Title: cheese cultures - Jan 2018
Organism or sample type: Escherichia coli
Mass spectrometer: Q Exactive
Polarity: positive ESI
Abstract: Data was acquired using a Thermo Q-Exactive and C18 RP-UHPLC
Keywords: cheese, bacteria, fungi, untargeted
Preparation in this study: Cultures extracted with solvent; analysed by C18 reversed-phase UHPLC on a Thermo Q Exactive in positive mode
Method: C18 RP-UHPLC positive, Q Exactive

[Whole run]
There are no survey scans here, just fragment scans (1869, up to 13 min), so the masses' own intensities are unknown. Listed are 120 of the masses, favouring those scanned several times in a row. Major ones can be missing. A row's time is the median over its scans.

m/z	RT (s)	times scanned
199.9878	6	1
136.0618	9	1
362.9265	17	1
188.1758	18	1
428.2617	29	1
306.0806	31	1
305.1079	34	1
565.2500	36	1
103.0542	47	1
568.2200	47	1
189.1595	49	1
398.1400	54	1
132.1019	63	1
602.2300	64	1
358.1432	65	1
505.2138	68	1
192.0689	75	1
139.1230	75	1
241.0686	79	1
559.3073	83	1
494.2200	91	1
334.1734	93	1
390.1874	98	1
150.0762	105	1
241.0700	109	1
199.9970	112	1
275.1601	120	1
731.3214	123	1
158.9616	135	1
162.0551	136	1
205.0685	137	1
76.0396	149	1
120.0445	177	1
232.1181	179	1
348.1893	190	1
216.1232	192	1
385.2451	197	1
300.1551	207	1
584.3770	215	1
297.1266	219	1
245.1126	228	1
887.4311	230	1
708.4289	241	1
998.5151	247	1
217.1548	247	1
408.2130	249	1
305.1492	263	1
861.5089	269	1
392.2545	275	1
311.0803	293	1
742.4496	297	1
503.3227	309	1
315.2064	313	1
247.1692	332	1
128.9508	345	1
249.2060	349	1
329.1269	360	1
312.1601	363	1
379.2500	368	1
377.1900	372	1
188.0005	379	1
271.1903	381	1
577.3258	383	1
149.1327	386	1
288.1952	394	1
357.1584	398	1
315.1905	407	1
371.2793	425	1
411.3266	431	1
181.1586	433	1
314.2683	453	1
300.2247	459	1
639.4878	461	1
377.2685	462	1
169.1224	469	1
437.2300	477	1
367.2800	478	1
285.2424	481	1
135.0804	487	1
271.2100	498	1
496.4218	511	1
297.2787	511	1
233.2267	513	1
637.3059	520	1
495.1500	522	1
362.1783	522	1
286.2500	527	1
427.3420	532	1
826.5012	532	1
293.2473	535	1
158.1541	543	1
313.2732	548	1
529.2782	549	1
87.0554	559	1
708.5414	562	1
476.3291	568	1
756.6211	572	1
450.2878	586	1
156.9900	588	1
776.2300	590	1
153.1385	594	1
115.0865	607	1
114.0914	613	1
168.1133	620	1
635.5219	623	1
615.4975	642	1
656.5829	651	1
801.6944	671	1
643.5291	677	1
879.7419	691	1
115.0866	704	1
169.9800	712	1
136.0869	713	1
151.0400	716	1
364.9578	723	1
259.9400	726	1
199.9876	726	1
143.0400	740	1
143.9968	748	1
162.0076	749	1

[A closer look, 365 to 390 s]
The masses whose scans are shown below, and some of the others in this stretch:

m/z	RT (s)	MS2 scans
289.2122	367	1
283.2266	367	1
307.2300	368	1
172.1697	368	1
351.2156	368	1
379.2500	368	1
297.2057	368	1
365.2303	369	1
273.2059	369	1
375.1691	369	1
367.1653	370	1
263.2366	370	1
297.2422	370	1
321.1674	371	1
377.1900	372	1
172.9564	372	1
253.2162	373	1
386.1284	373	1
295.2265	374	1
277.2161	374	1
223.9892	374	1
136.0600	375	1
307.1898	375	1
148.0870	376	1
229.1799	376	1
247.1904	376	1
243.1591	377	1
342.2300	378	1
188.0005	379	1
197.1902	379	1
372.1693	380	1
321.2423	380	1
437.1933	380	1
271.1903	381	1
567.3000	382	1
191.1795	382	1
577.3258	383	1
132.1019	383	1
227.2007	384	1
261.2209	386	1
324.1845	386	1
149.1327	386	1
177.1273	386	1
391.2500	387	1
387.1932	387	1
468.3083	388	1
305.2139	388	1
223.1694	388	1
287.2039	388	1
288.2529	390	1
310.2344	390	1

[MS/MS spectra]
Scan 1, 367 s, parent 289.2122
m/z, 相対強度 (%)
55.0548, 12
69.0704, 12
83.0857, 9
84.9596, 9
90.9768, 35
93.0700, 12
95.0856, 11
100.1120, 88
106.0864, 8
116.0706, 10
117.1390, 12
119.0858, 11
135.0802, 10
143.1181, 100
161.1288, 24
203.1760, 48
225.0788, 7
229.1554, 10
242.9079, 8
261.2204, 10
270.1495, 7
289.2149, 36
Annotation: Likely formula C14H28N2O4 ([M+H]+, ion C14H29N2O4+). (p = 0.95).
Annotated peaks:
- 55.0548 C4H7+
- 69.0704 C5H9+
- 83.0857 C6H11+
- 93.0700 C7H9+
- 95.0856 C7H11+
- 100.1120 C6H14N+
- 106.0864 C4H12NO2+
- 116.0706 C5H10NO2+
- 117.1390 C6H17N2+
- 119.0858 C9H11+
- 135.0802 C9H11O+
- 143.1181 C7H15N2O+
- 161.1288 C7H17N2O2+
- 203.1760 C10H23N2O2+
- 229.1554 C11H21N2O3+
- 289.2149 C14H29N2O4+ precursor
Ranked candidates for C14H28N2O4 [M+H]+:
- CC(C)OC(=O)NCCCCCCNC(=O)OC(C)C: 18%
- something else: 82%

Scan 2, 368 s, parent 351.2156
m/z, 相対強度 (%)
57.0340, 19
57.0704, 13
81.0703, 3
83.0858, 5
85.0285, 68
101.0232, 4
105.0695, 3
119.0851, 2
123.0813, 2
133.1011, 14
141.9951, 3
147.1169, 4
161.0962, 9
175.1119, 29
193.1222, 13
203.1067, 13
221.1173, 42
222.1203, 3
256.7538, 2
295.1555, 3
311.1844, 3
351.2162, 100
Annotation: The ion is C20H31O5+. (p = 0.99).
Annotated peaks:
- 57.0340 C3H5O+
- 57.0704 C4H9+
- 83.0858 C6H11+
- 85.0285 C4H5O2+
- 101.0232 C4H5O3+
- 105.0695 C8H9+
- 133.1011 C10H13+
- 147.1169 C11H15+
- 161.0962 C11H13O+
- 175.1119 C12H15O+
- 193.1222 C12H17O2+
- 203.1067 C13H15O2+
- 221.1173 C13H17O3+
- 351.2162 C20H31O5+ precursor

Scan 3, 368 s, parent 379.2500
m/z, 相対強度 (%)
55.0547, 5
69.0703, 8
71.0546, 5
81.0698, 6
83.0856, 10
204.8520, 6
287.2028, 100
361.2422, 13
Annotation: Tentative formulas, best first: C19H39O5S+, score 0.09. Low-mass fragments fit 83.0856 C6H11+, 81.0698 C6H9+, 69.0703 C5H9+.

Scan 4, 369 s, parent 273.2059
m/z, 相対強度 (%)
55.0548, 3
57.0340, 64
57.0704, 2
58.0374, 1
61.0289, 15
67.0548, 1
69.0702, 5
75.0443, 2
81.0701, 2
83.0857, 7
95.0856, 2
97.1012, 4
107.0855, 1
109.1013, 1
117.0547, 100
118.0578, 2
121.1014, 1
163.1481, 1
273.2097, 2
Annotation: Likely formula C15H28O4 ([M+H]+, ion C15H29O4+). (p = 0.94).
Annotated peaks:
- 57.0340 C3H5O+
- 61.0289 C2H5O2+
- 69.0702 C5H9+
- 83.0857 C6H11+
- 117.0547 C5H9O3+
Ranked candidates for C15H28O4 [M+H]+:
- (2-nonyl-1,3-dioxolan-4-yl)methyl acetate, CCCCCCCCCC1OCC(COC(C)=O)O1: 43%
- something else: 57%

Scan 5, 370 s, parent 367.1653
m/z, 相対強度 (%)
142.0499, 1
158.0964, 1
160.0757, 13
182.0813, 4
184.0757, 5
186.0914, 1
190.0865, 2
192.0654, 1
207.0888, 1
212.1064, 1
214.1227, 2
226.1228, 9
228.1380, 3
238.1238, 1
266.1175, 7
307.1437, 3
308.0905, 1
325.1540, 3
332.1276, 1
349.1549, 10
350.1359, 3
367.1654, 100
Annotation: Formula only (level 4): C21H22N2O4, [M+H]+.
Annotated peaks:
- 142.0499 C6H8NO3+
- 158.0964 C11H12N+
- 160.0757 C10H10NO+
- 182.0813 C9H12NO3+
- 184.0757 C12H10NO+
- 186.0914 C12H12NO+
- 190.0865 C11H12NO2+
- 192.0654 C10H10NO3+
- 212.1064 C14H14NO+
- 214.1227 C14H16NO+
- 226.1228 C15H16NO+
- 228.1380 C15H18NO+
- 238.1238 C16H16NO+
- 266.1175 C17H16NO2+
- 307.1437 C19H19N2O2+
- 308.0905 C18H14NO4+
- 325.1540 C19H21N2O3+
- 332.1276 C21H18NO3+
- 349.1549 C21H21N2O3+
- 367.1654 C21H23N2O4+ precursor

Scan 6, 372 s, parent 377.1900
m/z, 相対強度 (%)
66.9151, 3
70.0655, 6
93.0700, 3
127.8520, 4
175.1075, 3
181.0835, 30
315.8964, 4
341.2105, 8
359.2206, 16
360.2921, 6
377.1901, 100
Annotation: Low-mass fragments fit 93.0700 C7H9+, 70.0655 C4H8N+. Commonly read as 70.0655 (proline immonium), though other structures fit.

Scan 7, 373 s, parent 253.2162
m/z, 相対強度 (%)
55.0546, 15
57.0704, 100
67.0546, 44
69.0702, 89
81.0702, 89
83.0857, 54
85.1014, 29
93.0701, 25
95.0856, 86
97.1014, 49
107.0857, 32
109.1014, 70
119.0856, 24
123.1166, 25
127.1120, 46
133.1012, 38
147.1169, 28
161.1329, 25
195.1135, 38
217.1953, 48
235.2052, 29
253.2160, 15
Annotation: Precursor loses H2O to 235.2052, 2 H2O to 217.1953. Low-mass fragments fit 127.1120 C8H15O+, 123.1166 C9H15+, 109.1014 C8H13+, 107.0857 C8H11+, 97.1014 C7H13+, 95.0856 C7H11+, 93.0701 C7H9+, 85.1014 C6H13+, 83.0857 C6H11+, 81.0702 C6H9+, 69.0702 C5H9+, 67.0546 C5H7+, 57.0704 C4H9+, 55.0546 C4H7+.

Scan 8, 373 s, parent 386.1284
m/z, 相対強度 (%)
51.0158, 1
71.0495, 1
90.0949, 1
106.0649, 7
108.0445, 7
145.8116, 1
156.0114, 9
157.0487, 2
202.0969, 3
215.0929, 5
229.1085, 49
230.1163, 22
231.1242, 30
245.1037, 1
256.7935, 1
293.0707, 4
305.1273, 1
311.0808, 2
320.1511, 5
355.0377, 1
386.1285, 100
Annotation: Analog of Sulfapyrazole (Cc1cc(NS(=O)(=O)c2ccc(N)cc2)n(-c2ccccc2)n1); mass difference +57.0215, +C2H3NO. 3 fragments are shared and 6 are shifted. Likely C18H19N5O3S, observed as [M+H]+. The scaffold is a hypothesis.
Annotated peaks:
- 106.0649 C7H8N+
- 108.0445 C6H6NO+
- 156.0114 C6H6NO2S+
- 202.0969 C11H12N3O+
- 215.0929 C11H11N4O+
- 229.1085 C12H13N4O+
- 230.1163 C12H14N4O+•
- 231.1242 C12H15N4O+
- 293.0707 C12H13N4O3S+
- 386.1285 C18H20N5O3S+ precursor

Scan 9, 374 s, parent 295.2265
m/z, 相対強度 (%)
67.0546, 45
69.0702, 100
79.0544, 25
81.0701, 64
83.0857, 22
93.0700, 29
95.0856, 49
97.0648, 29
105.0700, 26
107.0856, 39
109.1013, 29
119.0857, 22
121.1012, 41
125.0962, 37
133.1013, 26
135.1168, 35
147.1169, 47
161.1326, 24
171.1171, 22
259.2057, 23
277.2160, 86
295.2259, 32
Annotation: The ion is C18H31O3+. (p = 1.00).
Annotated peaks:
- 67.0546 C5H7+
- 69.0702 C5H9+
- 79.0544 C6H7+
- 81.0701 C6H9+
- 83.0857 C6H11+
- 93.0700 C7H9+
- 95.0856 C7H11+
- 97.0648 C6H9O+
- 105.0700 C8H9+
- 107.0856 C8H11+
- 109.1013 C8H13+
- 119.0857 C9H11+
- 121.1012 C9H13+
- 125.0962 C8H13O+
- 133.1013 C10H13+
- 135.1168 C10H15+
- 147.1169 C11H15+
- 161.1326 C12H17+
- 259.2057 C18H27O+
- 277.2160 C18H29O2+
- 295.2259 C18H31O3+ precursor

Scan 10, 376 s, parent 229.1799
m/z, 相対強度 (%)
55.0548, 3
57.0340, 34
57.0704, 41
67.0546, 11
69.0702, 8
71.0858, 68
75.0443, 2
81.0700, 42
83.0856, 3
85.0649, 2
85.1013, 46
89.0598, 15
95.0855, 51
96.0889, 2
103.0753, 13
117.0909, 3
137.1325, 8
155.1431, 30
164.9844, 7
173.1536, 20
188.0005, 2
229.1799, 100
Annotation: The ion is C13H25O3+. (p = 1.00).
Annotated peaks:
- 55.0548 C4H7+
- 57.0340 C3H5O+
- 57.0704 C4H9+
- 67.0546 C5H7+
- 69.0702 C5H9+
- 71.0858 C5H11+
- 81.0700 C6H9+
- 83.0856 C6H11+
- 85.1013 C6H13+
- 95.0855 C7H11+
- 103.0753 C5H11O2+
- 117.0909 C6H13O2+
- 137.1325 C10H17+
- 155.1431 C10H19O+
- 173.1536 C10H21O2+
- 229.1799 C13H25O3+ precursor

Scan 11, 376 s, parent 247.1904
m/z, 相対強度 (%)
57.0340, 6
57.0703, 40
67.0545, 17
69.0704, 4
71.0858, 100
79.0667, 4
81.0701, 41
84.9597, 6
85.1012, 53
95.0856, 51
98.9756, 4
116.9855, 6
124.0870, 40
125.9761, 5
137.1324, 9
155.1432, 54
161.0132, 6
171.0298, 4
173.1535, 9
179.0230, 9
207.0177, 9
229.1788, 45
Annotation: Probably MG 10:0, C13H26O4, as [M+H]+. (p = 0.84).
Annotated peaks:
- 57.0340 C3H5O+
- 57.0703 C4H9+
- 67.0545 C5H7+
- 69.0704 C5H9+
- 71.0858 C5H11+
- 81.0701 C6H9+
- 85.1012 C6H13+
- 95.0856 C7H11+
- 137.1324 C10H17+
- 155.1432 C10H19O+
- 173.1535 C10H21O2+

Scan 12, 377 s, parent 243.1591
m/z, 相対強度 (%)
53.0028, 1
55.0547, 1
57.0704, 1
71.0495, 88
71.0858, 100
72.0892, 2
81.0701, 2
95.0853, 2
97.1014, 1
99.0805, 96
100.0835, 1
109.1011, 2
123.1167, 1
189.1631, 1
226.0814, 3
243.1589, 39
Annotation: The ion is C13H23O4+. (p = 1.00).
Annotated peaks:
- 71.0495 C4H7O+
- 71.0858 C5H11+
- 99.0805 C6H11O+
- 243.1589 C13H23O4+ precursor
Ranked candidates for C13H24O5 [M+H-H2O]+:
- (3-butanoyloxy-2-hydroxypropyl) hexanoate, CCCCCC(=O)OCC(O)COC(=O)CCC: 12%
- (1-butanoyloxy-3-hydroxypropan-2-yl) hexanoate, CCCCCC(=O)OC(CO)COC(=O)CCC (in silico): 4%
- something else: 84%

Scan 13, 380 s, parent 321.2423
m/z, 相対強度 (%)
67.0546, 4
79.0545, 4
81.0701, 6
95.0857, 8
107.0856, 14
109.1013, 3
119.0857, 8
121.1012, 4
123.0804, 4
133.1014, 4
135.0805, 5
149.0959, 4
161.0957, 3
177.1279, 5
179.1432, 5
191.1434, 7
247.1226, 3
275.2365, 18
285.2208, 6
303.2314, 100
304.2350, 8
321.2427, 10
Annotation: Likely formula C20H32O3 ([M+H]+, ion C20H33O3+). (p = 0.97).
Annotated peaks:
- 79.0545 C6H7+
- 81.0701 C6H9+
- 95.0857 C7H11+
- 107.0856 C8H11+
- 119.0857 C9H11+
- 121.1012 C9H13+
- 135.0805 C9H11O+
- 177.1279 C12H17O+
- 179.1432 C12H19O+
- 191.1434 C13H19O+
- 275.2365 C19H31O+
- 285.2208 C20H29O+
- 303.2314 C20H31O2+
- 321.2427 C20H33O3+ precursor

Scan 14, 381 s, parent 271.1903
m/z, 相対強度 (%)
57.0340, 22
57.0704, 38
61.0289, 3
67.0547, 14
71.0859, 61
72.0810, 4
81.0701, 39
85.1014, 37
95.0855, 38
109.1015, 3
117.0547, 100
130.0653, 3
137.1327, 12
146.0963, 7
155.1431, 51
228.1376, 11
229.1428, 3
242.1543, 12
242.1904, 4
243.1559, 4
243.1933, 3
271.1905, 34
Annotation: Tentative composition C15H27O4+.
Annotated peaks:
- 57.0340 C3H5O+
- 57.0704 C4H9+
- 67.0547 C5H7+
- 71.0859 C5H11+
- 81.0701 C6H9+
- 85.1014 C6H13+
- 95.0855 C7H11+
- 117.0547 C5H9O3+
- 137.1327 C10H17+
- 155.1431 C10H19O+
- 271.1905 C15H27O4+ precursor

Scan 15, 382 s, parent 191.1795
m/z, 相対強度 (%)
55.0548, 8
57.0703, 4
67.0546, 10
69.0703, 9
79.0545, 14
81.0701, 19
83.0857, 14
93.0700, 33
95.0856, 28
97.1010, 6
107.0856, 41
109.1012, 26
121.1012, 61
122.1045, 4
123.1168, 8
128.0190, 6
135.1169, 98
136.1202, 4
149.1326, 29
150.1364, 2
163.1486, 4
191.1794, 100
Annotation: The ion is C14H23+. (p = 1.00).
Annotated peaks:
- 55.0548 C4H7+
- 57.0703 C4H9+
- 67.0546 C5H7+
- 69.0703 C5H9+
- 79.0545 C6H7+
- 81.0701 C6H9+
- 83.0857 C6H11+
- 93.0700 C7H9+
- 95.0856 C7H11+
- 97.1010 C7H13+
- 107.0856 C8H11+
- 109.1012 C8H13+
- 121.1012 C9H13+
- 123.1168 C9H15+
- 135.1169 C10H15+
- 149.1326 C11H17+
- 163.1486 C12H19+
- 191.1794 C14H23+ precursor

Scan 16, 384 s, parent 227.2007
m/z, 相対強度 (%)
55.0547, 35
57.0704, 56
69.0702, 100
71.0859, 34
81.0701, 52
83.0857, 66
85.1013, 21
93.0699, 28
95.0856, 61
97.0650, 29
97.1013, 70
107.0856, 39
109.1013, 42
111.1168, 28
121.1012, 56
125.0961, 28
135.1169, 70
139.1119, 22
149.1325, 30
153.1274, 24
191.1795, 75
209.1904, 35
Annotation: The ion is C14H27O2+. (p = 1.00).
Annotated peaks:
- 55.0547 C4H7+
- 57.0704 C4H9+
- 69.0702 C5H9+
- 71.0859 C5H11+
- 81.0701 C6H9+
- 83.0857 C6H11+
- 85.1013 C6H13+
- 93.0699 C7H9+
- 95.0856 C7H11+
- 97.0650 C6H9O+
- 97.1013 C7H13+
- 107.0856 C8H11+
- 109.1013 C8H13+
- 111.1168 C8H15+
- 121.1012 C9H13+
- 125.0961 C8H13O+
- 139.1119 C9H15O+
- 149.1325 C11H17+
- 153.1274 C10H17O+
- 191.1795 C14H23+
- 209.1904 C14H25O+

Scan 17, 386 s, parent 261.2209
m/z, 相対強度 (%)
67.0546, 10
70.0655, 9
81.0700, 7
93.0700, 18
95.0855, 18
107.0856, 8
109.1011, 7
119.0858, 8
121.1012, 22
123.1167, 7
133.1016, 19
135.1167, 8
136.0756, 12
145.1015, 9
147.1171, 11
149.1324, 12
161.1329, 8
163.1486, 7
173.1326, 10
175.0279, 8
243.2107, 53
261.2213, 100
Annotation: Formula only (level 4): ion C18H29O+; adduct uncertain.
Annotated peaks:
- 67.0546 C5H7+
- 81.0700 C6H9+
- 93.0700 C7H9+
- 95.0855 C7H11+
- 107.0856 C8H11+
- 109.1011 C8H13+
- 119.0858 C9H11+
- 121.1012 C9H13+
- 123.1167 C9H15+
- 133.1016 C10H13+
- 135.1167 C10H15+
- 145.1015 C11H13+
- 147.1171 C11H15+
- 149.1324 C11H17+
- 161.1329 C12H17+
- 163.1486 C12H19+
- 173.1326 C13H17+
- 243.2107 C18H27+
- 261.2213 C18H29O+ precursor

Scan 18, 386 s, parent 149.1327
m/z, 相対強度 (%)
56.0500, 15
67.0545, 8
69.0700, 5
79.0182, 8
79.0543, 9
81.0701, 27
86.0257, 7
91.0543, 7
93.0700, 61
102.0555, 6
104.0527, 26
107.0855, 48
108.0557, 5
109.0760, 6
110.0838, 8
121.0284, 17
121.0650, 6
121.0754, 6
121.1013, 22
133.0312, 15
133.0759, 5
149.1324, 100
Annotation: The ion is C11H17+. (p = 1.00).
Annotated peaks:
- 67.0545 C5H7+
- 69.0700 C5H9+
- 79.0543 C6H7+
- 81.0701 C6H9+
- 91.0543 C7H7+
- 93.0700 C7H9+
- 107.0855 C8H11+
- 121.1013 C9H13+
- 149.1324 C11H17+ precursor

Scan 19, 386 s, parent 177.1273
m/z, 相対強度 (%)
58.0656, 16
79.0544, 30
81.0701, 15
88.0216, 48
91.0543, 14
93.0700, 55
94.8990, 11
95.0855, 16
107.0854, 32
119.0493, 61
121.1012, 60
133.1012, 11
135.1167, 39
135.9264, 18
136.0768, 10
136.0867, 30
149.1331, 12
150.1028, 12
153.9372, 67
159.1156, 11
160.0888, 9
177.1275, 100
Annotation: The ion is C12H17O+. (p = 1.00).
Annotated peaks:
- 79.0544 C6H7+
- 81.0701 C6H9+
- 91.0543 C7H7+
- 93.0700 C7H9+
- 95.0855 C7H11+
- 107.0854 C8H11+
- 119.0493 C8H7O+
- 121.1012 C9H13+
- 133.1012 C10H13+
- 135.1167 C10H15+
- 149.1331 C11H17+
- 177.1275 C12H17O+ precursor

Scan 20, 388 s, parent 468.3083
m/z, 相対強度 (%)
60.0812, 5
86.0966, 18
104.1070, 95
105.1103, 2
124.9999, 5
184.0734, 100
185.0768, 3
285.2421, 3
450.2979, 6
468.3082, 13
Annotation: Lipid: LPC 14:0 (C22H46NO7P, [M+H]+).
Annotated peaks:
- 60.0812 C3H10N+
- 86.0966 C5H12N+
- 104.1070 C5H14NO+
- 124.9999 C2H6O4P+
- 184.0734 C5H15NO4P+
- 450.2979 C22H45NO6P+
- 468.3082 C22H47NO7P+ precursor

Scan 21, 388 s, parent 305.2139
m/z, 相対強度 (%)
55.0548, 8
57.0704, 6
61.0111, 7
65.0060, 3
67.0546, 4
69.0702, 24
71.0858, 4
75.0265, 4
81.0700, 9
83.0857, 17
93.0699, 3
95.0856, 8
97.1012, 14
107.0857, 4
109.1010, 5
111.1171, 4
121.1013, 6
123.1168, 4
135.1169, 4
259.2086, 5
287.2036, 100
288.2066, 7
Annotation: Likely formula C16H32O3S ([M+H]+, ion C16H33O3S+). (p = 0.96).
Annotated peaks:
- 55.0548 C4H7+
- 57.0704 C4H9+
- 61.0111 C2H5S+
- 69.0702 C5H9+
- 81.0700 C6H9+
- 83.0857 C6H11+
- 95.0856 C7H11+
- 97.1012 C7H13+
- 109.1010 C8H13+
- 111.1171 C8H15+
- 121.1013 C9H13+
- 135.1169 C10H15+
- 259.2086 C15H31OS+
- 287.2036 C16H31O2S+

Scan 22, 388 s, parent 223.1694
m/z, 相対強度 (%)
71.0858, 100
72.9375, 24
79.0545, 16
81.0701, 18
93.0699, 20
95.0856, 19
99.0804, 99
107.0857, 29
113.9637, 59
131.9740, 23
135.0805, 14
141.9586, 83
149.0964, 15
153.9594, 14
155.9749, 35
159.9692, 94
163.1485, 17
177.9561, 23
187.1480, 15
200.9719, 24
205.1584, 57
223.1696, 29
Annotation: The ion is C14H23O2+. (p = 0.99).
Annotated peaks:
- 71.0858 C5H11+
- 79.0545 C6H7+
- 81.0701 C6H9+
- 93.0699 C7H9+
- 95.0856 C7H11+
- 99.0804 C6H11O+
- 107.0857 C8H11+
- 135.0805 C9H11O+
- 149.0964 C10H13O+
- 163.1485 C12H19+
- 187.1480 C14H19+
- 205.1584 C14H21O+
- 223.1696 C14H23O2+ precursor

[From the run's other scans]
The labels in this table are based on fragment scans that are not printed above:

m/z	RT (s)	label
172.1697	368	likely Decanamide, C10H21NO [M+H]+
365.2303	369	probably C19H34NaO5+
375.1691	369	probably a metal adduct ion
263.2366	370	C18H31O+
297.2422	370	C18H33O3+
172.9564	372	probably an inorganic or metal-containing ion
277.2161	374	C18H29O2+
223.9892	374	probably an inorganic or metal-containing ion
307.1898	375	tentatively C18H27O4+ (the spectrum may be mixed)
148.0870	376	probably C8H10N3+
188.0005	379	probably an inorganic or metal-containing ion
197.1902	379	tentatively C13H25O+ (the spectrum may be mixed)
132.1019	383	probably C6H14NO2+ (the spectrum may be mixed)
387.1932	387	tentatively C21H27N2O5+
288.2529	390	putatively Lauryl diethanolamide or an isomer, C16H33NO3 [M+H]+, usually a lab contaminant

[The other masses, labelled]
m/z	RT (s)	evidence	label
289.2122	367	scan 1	probably C14H28N2O4 [M+H]+
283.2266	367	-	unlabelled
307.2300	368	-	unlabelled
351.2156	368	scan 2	C20H31O5+
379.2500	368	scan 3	unlabelled
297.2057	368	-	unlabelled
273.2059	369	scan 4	probably C15H28O4 [M+H]+
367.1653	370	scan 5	probably C21H22N2O4 [M+H]+
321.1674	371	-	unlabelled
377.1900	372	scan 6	unlabelled
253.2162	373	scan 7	unlabelled
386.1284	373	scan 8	probably C18H19N5O3S [M+H]+
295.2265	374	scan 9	C18H31O3+
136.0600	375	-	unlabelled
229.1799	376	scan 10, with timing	probably [M+H-H2O]+ of the molecule that gives 247.1904 (likely MG 10:0)
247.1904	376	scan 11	likely MG 10:0, C13H26O4 [M+H]+
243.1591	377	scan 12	C13H23O4+
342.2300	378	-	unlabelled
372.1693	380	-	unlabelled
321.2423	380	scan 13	probably C20H32O3 [M+H]+
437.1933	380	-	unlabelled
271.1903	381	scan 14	tentatively C15H27O4+
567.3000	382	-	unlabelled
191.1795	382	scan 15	C14H23+
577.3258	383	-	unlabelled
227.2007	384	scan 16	C14H27O2+
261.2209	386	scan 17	C18H29O+
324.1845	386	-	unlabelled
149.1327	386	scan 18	C11H17+
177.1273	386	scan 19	C12H17O+
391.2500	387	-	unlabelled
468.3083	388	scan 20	LPC 14:0, C22H46NO7P [M+H]+
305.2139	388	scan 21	probably C16H32O3S [M+H]+
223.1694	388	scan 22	C14H23O2+
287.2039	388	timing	probably [M+H-H2O]+ of the molecule that gives 305.2139 (C16H32O3S)
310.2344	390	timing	probably [M+Na]+ of the molecule that gives 288.2529 (putatively Lauryl diethanolamide or an isomer), usually a lab contaminant

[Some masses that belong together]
- At 376 s, 2 masses probably come from one molecule, likely MG 10:0 (C13H26O4): 247.1904 [M+H]+ and 229.1799 [M+H-H2O]+.
- At 388 s, 2 masses probably come from one molecule, C16H32O3S: 305.2139 [M+H]+ and 287.2039 [M+H-H2O]+.
- At 390 s, 2 masses probably come from one molecule, putatively Lauryl diethanolamide or an isomer (C16H33NO3), usually a lab contaminant: 288.2529 [M+H]+ and 310.2344 [M+Na]+.